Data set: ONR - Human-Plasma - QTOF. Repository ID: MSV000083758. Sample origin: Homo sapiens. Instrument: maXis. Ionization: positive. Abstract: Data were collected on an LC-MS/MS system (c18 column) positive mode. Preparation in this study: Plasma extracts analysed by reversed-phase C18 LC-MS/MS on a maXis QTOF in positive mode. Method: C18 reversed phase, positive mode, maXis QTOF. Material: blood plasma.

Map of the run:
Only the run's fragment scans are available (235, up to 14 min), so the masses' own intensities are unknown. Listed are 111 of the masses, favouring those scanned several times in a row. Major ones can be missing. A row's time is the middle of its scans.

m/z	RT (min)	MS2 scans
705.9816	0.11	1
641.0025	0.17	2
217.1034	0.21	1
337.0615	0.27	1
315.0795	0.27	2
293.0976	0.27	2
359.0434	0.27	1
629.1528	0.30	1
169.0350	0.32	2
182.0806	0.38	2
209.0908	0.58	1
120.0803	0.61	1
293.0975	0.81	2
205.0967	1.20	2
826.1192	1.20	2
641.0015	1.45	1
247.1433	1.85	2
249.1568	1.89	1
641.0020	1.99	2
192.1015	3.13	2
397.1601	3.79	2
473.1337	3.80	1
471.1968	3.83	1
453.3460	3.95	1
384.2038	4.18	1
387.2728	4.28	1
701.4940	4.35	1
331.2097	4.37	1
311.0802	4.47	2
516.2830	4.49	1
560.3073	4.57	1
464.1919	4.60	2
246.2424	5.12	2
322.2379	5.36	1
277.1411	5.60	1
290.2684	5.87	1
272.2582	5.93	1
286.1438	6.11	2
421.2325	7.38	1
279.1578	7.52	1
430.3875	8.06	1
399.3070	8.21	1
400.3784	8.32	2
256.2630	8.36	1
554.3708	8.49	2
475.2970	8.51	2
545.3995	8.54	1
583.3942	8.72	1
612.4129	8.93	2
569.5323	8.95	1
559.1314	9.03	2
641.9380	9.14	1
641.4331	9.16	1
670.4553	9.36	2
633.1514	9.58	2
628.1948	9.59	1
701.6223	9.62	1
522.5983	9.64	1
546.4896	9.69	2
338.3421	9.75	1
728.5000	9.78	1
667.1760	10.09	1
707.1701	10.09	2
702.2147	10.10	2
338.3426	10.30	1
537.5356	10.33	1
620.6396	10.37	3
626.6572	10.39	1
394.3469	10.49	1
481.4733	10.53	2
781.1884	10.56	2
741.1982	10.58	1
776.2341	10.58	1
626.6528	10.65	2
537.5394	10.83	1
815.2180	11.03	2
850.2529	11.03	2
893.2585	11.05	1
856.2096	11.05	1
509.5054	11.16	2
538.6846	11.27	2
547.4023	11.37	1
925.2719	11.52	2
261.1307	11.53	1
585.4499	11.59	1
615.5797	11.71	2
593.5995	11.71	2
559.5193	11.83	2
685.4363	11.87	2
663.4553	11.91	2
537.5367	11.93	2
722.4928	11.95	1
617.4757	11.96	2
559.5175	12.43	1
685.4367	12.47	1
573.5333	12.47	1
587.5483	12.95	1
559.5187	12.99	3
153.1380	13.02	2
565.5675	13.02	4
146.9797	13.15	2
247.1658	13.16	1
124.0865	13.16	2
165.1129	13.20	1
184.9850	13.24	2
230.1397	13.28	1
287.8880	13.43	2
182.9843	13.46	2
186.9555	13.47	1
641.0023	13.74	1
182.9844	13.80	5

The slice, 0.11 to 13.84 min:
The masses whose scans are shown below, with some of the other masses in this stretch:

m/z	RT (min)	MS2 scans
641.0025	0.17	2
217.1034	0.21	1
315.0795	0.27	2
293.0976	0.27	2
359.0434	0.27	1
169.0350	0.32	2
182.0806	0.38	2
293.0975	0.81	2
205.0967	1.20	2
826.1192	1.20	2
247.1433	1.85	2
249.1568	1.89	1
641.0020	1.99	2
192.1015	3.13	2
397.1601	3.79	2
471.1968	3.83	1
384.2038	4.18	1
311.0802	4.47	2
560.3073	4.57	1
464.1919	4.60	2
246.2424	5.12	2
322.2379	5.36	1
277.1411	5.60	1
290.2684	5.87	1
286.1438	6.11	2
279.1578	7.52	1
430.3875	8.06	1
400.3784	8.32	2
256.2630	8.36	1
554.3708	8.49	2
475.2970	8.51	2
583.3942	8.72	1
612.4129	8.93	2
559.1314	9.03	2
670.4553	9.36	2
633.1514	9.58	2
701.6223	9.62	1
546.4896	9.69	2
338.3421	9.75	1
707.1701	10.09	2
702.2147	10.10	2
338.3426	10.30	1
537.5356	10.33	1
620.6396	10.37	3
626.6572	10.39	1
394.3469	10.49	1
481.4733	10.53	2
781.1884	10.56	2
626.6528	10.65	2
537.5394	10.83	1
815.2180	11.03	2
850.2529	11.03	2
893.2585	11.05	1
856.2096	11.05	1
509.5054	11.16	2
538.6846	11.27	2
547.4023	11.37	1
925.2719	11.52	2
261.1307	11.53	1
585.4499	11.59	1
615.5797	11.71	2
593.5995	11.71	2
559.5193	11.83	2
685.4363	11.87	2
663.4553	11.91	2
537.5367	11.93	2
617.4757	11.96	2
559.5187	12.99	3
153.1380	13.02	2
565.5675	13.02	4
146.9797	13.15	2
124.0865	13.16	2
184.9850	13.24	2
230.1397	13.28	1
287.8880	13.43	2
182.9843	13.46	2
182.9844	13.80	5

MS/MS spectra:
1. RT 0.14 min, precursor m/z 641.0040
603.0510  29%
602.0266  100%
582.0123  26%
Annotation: Likely inorganic or metal-containing ion. This scan alone may not settle the call.

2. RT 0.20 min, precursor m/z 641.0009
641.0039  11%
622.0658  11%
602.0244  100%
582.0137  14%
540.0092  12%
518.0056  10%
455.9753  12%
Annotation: Likely inorganic or metal-containing ion. This scan alone may not settle the call.

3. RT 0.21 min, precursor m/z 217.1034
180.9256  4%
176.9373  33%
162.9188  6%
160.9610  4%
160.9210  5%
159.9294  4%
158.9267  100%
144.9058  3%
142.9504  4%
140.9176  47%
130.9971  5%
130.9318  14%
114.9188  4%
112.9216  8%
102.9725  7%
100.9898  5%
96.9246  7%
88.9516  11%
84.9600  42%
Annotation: Likely inorganic or metal-containing ion.

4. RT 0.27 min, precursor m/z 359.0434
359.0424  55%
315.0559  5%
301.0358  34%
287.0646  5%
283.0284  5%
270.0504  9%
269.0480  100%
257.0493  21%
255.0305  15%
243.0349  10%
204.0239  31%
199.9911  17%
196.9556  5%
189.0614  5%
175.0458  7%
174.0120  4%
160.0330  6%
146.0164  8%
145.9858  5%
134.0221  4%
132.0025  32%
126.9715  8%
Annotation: [2M+Na]+ of C5H4N4O3; best candidate, uncertain: Uric acid, O=c1[nH]c(=O)c2[nH]c(O)nc2[nH]1. This ion alone may not settle the call.
Peak formulas, by exact mass: 199.9911: C3H3N3NaO6+ | 269.0480: C8H6N8NaO2+ | 315.0559: C9H8N8NaO4+ | 359.0424: precursor

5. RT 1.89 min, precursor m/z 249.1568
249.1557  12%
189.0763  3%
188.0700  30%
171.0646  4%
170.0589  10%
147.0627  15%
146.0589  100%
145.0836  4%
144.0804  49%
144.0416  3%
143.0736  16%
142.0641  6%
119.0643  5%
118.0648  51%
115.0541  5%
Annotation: Best ion formula, uncertain: C12H22N2NaO2+. This ion alone may not settle the call.

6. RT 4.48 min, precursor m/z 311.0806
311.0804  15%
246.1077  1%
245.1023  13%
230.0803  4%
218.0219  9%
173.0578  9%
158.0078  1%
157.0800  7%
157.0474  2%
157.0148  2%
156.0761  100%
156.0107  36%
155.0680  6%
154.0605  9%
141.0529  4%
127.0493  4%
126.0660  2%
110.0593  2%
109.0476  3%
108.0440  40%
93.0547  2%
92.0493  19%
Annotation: Likely Sulfadimethoxine, COc1cc(NS(=O)(=O)c2ccc(N)cc2)nc(OC)n1 (C12H14N4O4S, [M+H]+). Likely class: Benzene and substituted derivatives.
Candidates for C12H14N4O4S [M+H]+, with the chance of each: Sulfadimethoxine, COc1cc(NS(=O)(=O)c2ccc(N)cc2)nc(OC)n1: 79% | sulphamoprine, COc1cc(OC)nc(NS(=O)(=O)c2ccc(N)cc2)n1: 9% | Sulfadoxine, COc1ncnc(NS(=O)(=O)c2ccc(N)cc2)c1OC: 5% | something else: 7%
Peak formulas, by exact mass: 92.0493: C6H6N+ (*c1ccc(N)cc1) | 108.0440: C6H6NO+ | 154.0605: C6H8N3O2+ (*Nc1cc(OC)nc(OC)n1) | 156.0107: C6H6NO2S+ (*S(=O)(=O)c1ccc(N)cc1) | 156.0761: C6H10N3O2+ (*Nc1cc(OC)nc(OC)n1) | 218.0219: C6H8N3O4S+ (*S(=O)(=O)Nc1cc(OC)nc(OC)n1) | 245.1023: C12H13N4O2+ | 311.0804: precursor

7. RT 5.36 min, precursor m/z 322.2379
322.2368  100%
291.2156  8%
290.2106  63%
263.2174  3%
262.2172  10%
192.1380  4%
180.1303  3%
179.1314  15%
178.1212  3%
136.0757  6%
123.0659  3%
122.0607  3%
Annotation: Tentatively methyl 12-(5-hydroxy-6-methyl-2-pyridinyl)dodecanoate, COC(=O)CCCCCCCCCCCc1ccc(O)c(C)n1 or a related isomer (C19H31NO3, [M+H]+).
Candidates for C19H31NO3 [M+H]+, with the chance of each: methyl 12-(5-hydroxy-6-methyl-2-pyridinyl)dodecanoate, COC(=O)CCCCCCCCCCCc1ccc(O)c(C)n1: 27% | something else: 73%
Peak formulas, by exact mass: 122.0607: C7H8NO+ | 136.0757: C8H10NO+ | 178.1212: C11H16NO+ | 192.1380: C12H18NO+ | 262.2172: C17H28NO+ | 290.2106: C18H28NO2+ | 322.2368: precursor

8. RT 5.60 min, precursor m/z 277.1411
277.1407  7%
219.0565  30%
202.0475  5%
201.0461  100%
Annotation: Composition C14H22NaO4+; not identified further. This ion alone may not settle the call. Some main peaks are unassigned, so the spectrum may be mixed.

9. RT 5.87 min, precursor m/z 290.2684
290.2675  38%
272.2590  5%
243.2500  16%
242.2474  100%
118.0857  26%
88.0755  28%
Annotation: Best ion formula, uncertain: C16H36NO3+.
Candidates for C16H36NO3 [M]+, with the chance of each: dodecyl-hydroxy-bis(2-hydroxyethyl)azanium, CCCCCCCCCCCC[N+](O)(CCO)CCO: 43% | something else: 57%
Peak formulas, by exact mass: 88.0755: C4H10NO+ | 118.0857: C5H12NO2+ | 242.2474: C15H32NO+ | 272.2590: C16H34NO2+ | 290.2675: precursor

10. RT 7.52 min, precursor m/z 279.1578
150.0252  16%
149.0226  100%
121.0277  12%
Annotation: Tentatively Dibutyl phthalate, CCCCOC(=O)c1ccccc1C(=O)OCCCC or a related isomer (C16H22O4, [M+H]+).
Peak formulas, by exact mass: 121.0277: C7H5O2+ | 149.0226: C8H5O3+

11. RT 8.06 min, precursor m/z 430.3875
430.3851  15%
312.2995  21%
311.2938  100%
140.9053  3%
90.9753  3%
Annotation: Tentatively bis(2-hydroxyethyl)-methyl-(2-octadecanoyloxyethyl)azanium, CCCCCCCCCCCCCCCCCC(=O)OCC[N+](C)(CCO)CCO or a related isomer (C25H52NO4, [M]+).
Peak formulas, by exact mass: 311.2938: C20H39O2+ | 430.3851: precursor

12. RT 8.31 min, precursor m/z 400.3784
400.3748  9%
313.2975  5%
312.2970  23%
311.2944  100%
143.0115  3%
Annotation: Tentatively 2-hydroxyethyl-dimethyl-(2-octadecanoyloxyethyl)azanium, CCCCCCCCCCCCCCCCCC(=O)OCC[N+](C)(C)CCO or a related isomer (C24H50NO3, [M]+).
Peak formulas, by exact mass: 311.2944: C20H39O2+ | 400.3748: precursor

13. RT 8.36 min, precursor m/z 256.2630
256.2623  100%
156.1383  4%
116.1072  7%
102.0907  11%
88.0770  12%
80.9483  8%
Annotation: Ion C16H34NO+, likely [M+H]+ of C16H33NO; structure open.
Candidates for C16H33NO [M+H]+, with the chance of each: Palmitamide, CCCCCCCCCCCCCCCC(N)=O: 27% | something else: 73%
Peak formulas, by exact mass: 102.0907: C5H12NO+ | 116.1072: C6H14NO+ | 156.1383: C9H18NO+ | 256.2623: precursor

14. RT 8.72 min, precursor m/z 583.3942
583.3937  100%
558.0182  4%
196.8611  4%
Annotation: Best ion formula, uncertain: C34H56NaO6+. This scan alone may not settle the call.

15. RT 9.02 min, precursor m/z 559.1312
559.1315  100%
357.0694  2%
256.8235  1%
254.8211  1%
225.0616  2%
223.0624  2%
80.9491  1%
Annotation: Likely siloxane background ion. This scan alone may not settle the call.

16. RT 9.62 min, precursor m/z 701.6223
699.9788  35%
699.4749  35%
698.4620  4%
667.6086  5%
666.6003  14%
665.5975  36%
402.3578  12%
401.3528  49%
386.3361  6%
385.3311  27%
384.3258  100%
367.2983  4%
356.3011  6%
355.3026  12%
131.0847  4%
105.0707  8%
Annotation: Best ion formula, uncertain: C44H81N2O4+. Likely class: Fatty Acyls.
Candidates for C44H80N2O4 [M+H]+, with the chance of each: CCCCCCC(O)CCCCCCCCCCC(=O)NCc1cccc(CNC(=O)CCCCCCCCCCC(O)CCCCCC)c1: 28% | CCCCCCC(O)CCCCCCCCCCC(=O)NCc1ccc(CNC(=O)CCCCCCCCCCC(O)CCCCCC)cc1: 17% | CCCCCCCC(O)CCCCCCCCCC(=O)NCc1cccc(CNC(=O)CCCCCCCCCC(O)CCCCCCC)c1: 3% | something else: 52%
Peak formulas, by exact mass: 105.0707: C8H9+ | 131.0847: C10H11+ | 367.2983: C26H39O+ | 384.3258: C26H42NO+ | 401.3528: C26H45N2O+ | 665.5975: C44H77N2O2+

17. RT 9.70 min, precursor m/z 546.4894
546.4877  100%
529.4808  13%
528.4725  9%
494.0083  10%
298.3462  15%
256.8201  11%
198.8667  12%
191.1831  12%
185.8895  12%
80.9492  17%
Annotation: Best ion formula, uncertain: C35H64NO3+. This scan alone may not settle the call.

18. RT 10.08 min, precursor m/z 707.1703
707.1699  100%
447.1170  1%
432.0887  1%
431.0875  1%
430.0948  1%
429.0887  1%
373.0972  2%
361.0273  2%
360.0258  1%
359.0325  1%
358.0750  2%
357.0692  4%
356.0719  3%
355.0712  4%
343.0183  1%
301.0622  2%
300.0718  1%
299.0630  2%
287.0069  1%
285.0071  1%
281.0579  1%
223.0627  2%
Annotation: Likely siloxane background ion. This scan alone may not settle the call.

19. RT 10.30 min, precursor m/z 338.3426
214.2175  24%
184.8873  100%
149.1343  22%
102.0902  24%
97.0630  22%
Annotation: Composition C22H44NO+; not identified further. This scan alone may not settle the call. Some main peaks are unassigned, so the spectrum may be mixed.

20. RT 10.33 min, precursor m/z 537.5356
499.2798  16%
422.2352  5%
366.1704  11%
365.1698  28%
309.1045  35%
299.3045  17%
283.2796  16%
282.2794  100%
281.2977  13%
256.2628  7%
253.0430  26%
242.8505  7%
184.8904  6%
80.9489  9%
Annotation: Likely N-[2-(hexadecanoylamino)ethyl]hexadecanamide, CCCCCCCCCCCCCCCC(=O)NCCNC(=O)CCCCCCCCCCCCCCC or a close isomer (C34H68N2O2, [M+H]+). Some main peaks are unassigned, so the spectrum may be mixed.

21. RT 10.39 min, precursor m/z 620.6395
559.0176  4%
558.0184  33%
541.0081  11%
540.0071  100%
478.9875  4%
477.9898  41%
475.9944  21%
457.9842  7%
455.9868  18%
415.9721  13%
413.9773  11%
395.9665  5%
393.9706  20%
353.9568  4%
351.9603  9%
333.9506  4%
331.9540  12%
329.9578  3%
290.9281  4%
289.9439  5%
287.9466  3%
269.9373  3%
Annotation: Likely inorganic or metal-containing ion. This scan alone may not settle the call.

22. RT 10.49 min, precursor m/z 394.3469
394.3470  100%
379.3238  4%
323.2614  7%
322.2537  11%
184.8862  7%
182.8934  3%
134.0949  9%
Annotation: [M+H]+ of C28H43N; best candidate, uncertain: DODPA, CC(C)(C)CC(C)(C)c1ccc(Nc2ccc(C(C)(C)CC(C)(C)C)cc2)cc1.
Candidates for C28H43N [M+H]+, with the chance of each: DODPA, CC(C)(C)CC(C)(C)c1ccc(Nc2ccc(C(C)(C)CC(C)(C)C)cc2)cc1: 55% | CCC(C)(C)C(C)(C)c1ccc(Nc2ccc(C(C)(C)C(C)(C)CC)cc2)cc1: 3% | something else: 42%
Peak formulas, by exact mass: 134.0949: C9H12N+ | 322.2537: C23H32N+ | 323.2614: C23H33N+• | 379.3238: C27H41N+• | 394.3470: precursor

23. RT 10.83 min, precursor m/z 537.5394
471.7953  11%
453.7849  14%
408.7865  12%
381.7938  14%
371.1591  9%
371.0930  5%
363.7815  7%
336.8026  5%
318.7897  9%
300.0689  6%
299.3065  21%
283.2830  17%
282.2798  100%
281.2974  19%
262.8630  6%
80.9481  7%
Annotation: Tentatively N-[2-(hexadecanoylamino)ethyl]hexadecanamide, CCCCCCCCCCCCCCCC(=O)NCCNC(=O)CCCCCCCCCCCCCCC or a related isomer (C34H68N2O2, [M+H]+). Likely class: Fatty Acyls.
Peak formulas, by exact mass: 282.2798: C18H36NO+ | 299.3065: C18H39N2O+

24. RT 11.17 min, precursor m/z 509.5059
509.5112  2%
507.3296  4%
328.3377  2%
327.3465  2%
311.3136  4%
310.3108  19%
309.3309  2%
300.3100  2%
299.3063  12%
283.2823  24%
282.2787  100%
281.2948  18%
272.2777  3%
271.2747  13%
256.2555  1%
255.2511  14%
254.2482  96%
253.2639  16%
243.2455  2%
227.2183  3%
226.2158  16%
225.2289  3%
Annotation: Tentatively N-[2-(tetradecanoylamino)ethyl]hexadecanamide, CCCCCCCCCCCCCCCC(=O)NCCNC(=O)CCCCCCCCCCCCC or a related isomer (C32H64N2O2, [M+H]+).
Peak formulas, by exact mass: 226.2158: C14H28NO+ | 253.2639: C16H33N2+ | 254.2482: C16H32NO+ | 271.2747: C16H35N2O+ | 281.2948: C18H37N2+ | 282.2787: C18H36NO+ | 299.3063: C18H39N2O+ | 310.3108: C20H40NO+

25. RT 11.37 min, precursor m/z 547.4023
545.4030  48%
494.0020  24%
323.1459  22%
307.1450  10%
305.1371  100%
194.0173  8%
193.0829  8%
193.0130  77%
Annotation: Ion C33H55O6+, likely [M+H]+ of C33H54O6; structure open. This scan alone may not settle the call.
Candidates for C33H54O6 [M+H]+, with the chance of each: Tris(2-ethylhexyl)trimellitate, CCCCC(CC)COC(=O)c1ccc(C(=O)OCC(CC)CCCC)c(C(=O)OCC(CC)CCCC)c1: 20% | trioctyl benzene-1,2,4-tricarboxylate, CCCCCCCCOC(=O)c1ccc(C(=O)OCCCCCCCC)c(C(=O)OCCCCCCCC)c1: 14% | tris(6-methylheptyl) benzene-1,2,4-tricarboxylate, CC(C)CCCCCOC(=O)c1ccc(C(=O)OCCCCCC(C)C)c(C(=O)OCCCCCC(C)C)c1: 4% | trioctan-2-yl benzene-1,2,4-tricarboxylate, CCCCCCC(C)OC(=O)c1ccc(C(=O)OC(C)CCCCCC)c(C(=O)OC(C)CCCCCC)c1: 3% | something else: 59%
Peak formulas, by exact mass: 193.0130: C9H5O5+ | 305.1371: C17H21O5+ | 323.1459: C17H23O6+

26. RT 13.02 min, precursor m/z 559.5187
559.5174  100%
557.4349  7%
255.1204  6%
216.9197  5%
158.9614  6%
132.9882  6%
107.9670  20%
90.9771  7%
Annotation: Likely inorganic or metal-containing ion.

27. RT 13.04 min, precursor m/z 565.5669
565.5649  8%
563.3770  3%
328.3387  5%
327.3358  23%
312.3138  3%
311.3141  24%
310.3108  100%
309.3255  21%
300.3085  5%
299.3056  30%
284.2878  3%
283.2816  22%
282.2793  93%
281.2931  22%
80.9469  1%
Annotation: Likely N-[2-(hexadecanoylamino)ethyl]octadecanamide, CCCCCCCCCCCCCCCCCC(=O)NCCNC(=O)CCCCCCCCCCCCCCC or a close isomer (C36H72N2O2, [M+H]+).
Peak formulas, by exact mass: 281.2931: C18H37N2+ | 282.2793: C18H36NO+ | 299.3056: C18H39N2O+ | 309.3255: C20H41N2+ | 310.3108: C20H40NO+ | 327.3358: C20H43N2O+ | 565.5649: precursor

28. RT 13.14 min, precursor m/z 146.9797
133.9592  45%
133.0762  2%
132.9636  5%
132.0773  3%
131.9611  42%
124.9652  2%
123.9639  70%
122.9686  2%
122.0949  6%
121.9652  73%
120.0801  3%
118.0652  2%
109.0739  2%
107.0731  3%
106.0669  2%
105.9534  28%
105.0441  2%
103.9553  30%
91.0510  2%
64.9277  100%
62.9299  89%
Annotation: Likely inorganic or metal-containing ion.

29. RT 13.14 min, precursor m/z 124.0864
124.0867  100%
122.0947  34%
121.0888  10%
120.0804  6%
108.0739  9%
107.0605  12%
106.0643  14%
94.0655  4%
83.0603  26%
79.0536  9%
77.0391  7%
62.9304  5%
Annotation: Composition C6H10N3+; not identified further.

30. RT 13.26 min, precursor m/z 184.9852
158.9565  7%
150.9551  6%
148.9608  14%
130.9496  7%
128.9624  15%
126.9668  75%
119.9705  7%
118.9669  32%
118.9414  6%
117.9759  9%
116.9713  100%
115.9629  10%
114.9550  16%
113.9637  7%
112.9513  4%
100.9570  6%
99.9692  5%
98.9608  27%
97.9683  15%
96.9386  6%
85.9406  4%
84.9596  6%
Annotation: Likely inorganic or metal-containing ion.

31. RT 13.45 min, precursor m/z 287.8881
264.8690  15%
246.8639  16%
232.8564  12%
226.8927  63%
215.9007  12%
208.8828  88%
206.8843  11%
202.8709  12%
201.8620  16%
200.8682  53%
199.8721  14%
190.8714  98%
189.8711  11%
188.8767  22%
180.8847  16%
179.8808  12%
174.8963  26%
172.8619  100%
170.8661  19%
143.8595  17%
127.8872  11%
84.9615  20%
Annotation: Likely inorganic or metal-containing ion.

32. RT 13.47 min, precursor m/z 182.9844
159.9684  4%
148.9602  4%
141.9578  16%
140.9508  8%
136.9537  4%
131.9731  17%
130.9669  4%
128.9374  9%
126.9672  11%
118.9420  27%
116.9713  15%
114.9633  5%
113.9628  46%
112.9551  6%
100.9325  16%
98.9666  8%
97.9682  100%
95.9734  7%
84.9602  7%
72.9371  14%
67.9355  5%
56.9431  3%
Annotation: Likely inorganic or metal-containing ion.

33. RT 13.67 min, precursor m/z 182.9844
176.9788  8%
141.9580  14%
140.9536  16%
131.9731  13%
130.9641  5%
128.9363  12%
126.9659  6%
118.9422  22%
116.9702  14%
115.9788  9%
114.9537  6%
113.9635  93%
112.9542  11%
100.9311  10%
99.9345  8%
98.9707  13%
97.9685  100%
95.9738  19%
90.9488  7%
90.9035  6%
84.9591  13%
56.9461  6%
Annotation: Likely inorganic or metal-containing ion.

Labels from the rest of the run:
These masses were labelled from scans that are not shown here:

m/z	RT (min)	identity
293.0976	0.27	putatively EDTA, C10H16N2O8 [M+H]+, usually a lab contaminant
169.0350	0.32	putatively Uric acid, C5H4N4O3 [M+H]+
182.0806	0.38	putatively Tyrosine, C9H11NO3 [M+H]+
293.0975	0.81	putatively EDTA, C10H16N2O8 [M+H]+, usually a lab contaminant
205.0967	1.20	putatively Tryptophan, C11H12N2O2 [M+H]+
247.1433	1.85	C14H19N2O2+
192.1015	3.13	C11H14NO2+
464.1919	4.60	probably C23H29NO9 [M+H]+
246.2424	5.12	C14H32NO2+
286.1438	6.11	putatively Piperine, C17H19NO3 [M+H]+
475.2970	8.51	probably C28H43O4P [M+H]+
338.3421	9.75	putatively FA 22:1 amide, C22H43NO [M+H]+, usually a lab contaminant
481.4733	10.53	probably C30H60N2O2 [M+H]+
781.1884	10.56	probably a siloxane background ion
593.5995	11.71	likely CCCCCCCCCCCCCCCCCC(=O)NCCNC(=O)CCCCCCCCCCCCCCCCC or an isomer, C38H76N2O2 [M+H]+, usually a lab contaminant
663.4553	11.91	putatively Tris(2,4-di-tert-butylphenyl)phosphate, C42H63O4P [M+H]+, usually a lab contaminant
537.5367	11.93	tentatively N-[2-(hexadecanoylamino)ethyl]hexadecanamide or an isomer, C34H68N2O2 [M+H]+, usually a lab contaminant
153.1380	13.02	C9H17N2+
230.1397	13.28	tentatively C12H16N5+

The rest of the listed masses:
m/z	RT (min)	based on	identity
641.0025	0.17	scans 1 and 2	probably an inorganic or metal-containing ion
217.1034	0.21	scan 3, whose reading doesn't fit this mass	no label
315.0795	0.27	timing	probably [M+Na]+ of the molecule that gives 293.0976 (putatively EDTA), usually a lab contaminant
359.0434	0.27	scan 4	tentatively Uric acid, C5H4N4O3 [2M+Na]+
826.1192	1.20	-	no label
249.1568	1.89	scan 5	tentatively C12H22N2NaO2+
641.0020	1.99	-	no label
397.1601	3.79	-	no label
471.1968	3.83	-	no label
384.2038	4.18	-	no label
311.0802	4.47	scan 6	likely Sulfadimethoxine, C12H14N4O4S [M+H]+, often an added standard
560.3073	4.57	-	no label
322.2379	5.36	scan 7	tentatively methyl 12-(5-hydroxy-6-methyl-2-pyridinyl)dodecanoate or an isomer, C19H31NO3 [M+H]+
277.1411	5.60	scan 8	probably C14H22NaO4+ (the spectrum may be mixed)
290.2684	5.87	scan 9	tentatively C16H36NO3+
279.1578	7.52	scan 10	tentatively Dibutyl phthalate or an isomer, C16H22O4 [M+H]+, usually a lab contaminant
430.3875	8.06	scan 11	tentatively bis(2-hydroxyethyl)-methyl-(2-octadecanoyloxyethyl)azanium or an isomer, C25H52NO4 [M]+, usually a lab contaminant
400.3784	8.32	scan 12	tentatively 2-hydroxyethyl-dimethyl-(2-octadecanoyloxyethyl)azanium or an isomer, C24H50NO3 [M]+, usually a lab contaminant
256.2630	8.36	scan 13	probably C16H33NO [M+H]+
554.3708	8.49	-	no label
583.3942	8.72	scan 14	tentatively C34H56NaO6+
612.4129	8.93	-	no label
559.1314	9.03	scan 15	probably a siloxane background ion
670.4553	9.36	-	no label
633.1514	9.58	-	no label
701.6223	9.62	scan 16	tentatively C44H81N2O4+
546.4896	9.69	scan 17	tentatively C35H64NO3+
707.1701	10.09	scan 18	probably a siloxane background ion
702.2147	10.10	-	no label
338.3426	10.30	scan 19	probably C22H44NO+ (the spectrum may be mixed)
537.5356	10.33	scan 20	likely N-[2-(hexadecanoylamino)ethyl]hexadecanamide or an isomer, C34H68N2O2 [M+H]+ (the spectrum may be mixed), usually a lab contaminant
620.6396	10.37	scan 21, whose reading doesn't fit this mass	no label
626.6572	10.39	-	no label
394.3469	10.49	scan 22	tentatively DODPA, C28H43N [M+H]+, usually a lab contaminant
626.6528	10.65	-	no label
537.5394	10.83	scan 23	tentatively N-[2-(hexadecanoylamino)ethyl]hexadecanamide or an isomer, C34H68N2O2 [M+H]+, usually a lab contaminant
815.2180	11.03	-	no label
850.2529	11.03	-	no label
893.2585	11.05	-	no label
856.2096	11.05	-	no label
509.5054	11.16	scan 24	tentatively N-[2-(tetradecanoylamino)ethyl]hexadecanamide or an isomer, C32H64N2O2 [M+H]+, usually a lab contaminant
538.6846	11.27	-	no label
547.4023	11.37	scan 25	probably C33H54O6 [M+H]+
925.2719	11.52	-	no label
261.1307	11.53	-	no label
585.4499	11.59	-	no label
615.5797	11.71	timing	probably [M+Na]+ of the molecule that gives 593.5995 (C38H76N2O2), usually a lab contaminant
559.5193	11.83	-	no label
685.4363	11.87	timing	probably [M+Na]+ of the molecule that gives 663.4553 (putatively Tris(2,4-di-tert-butylphenyl)phosphate), usually a lab contaminant
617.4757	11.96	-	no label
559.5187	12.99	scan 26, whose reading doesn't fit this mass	no label
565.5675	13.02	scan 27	likely N-[2-(hexadecanoylamino)ethyl]octadecanamide or an isomer, C36H72N2O2 [M+H]+, usually a lab contaminant
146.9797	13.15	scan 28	probably an inorganic or metal-containing ion
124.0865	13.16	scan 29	probably C6H10N3+
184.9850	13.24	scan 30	probably an inorganic or metal-containing ion
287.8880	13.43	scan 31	probably an inorganic or metal-containing ion
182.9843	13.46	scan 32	probably an inorganic or metal-containing ion
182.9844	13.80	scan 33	probably an inorganic or metal-containing ion

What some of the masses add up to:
- At 0.27 min, 2 masses probably come from one molecule, putatively EDTA (C10H16N2O8), usually a lab contaminant: 293.0976 [M+H]+ and 315.0795 [M+Na]+.
- At 11.71 min, 2 masses probably come from one molecule, likely CCCCCCCCCCCCCCCCCC(=O)NCCNC(=O)CCCCCCCCCCCCCCCCC or an isomer (C38H76N2O2), usually a lab contaminant: 593.5995 [M+H]+ and 615.5797 [M+Na]+.
- At 11.91 min, 2 masses probably come from one molecule, putatively Tris(2,4-di-tert-butylphenyl)phosphate (C42H63O4P), usually a lab contaminant: 663.4553 [M+H]+ and 685.4363 [M+Na]+.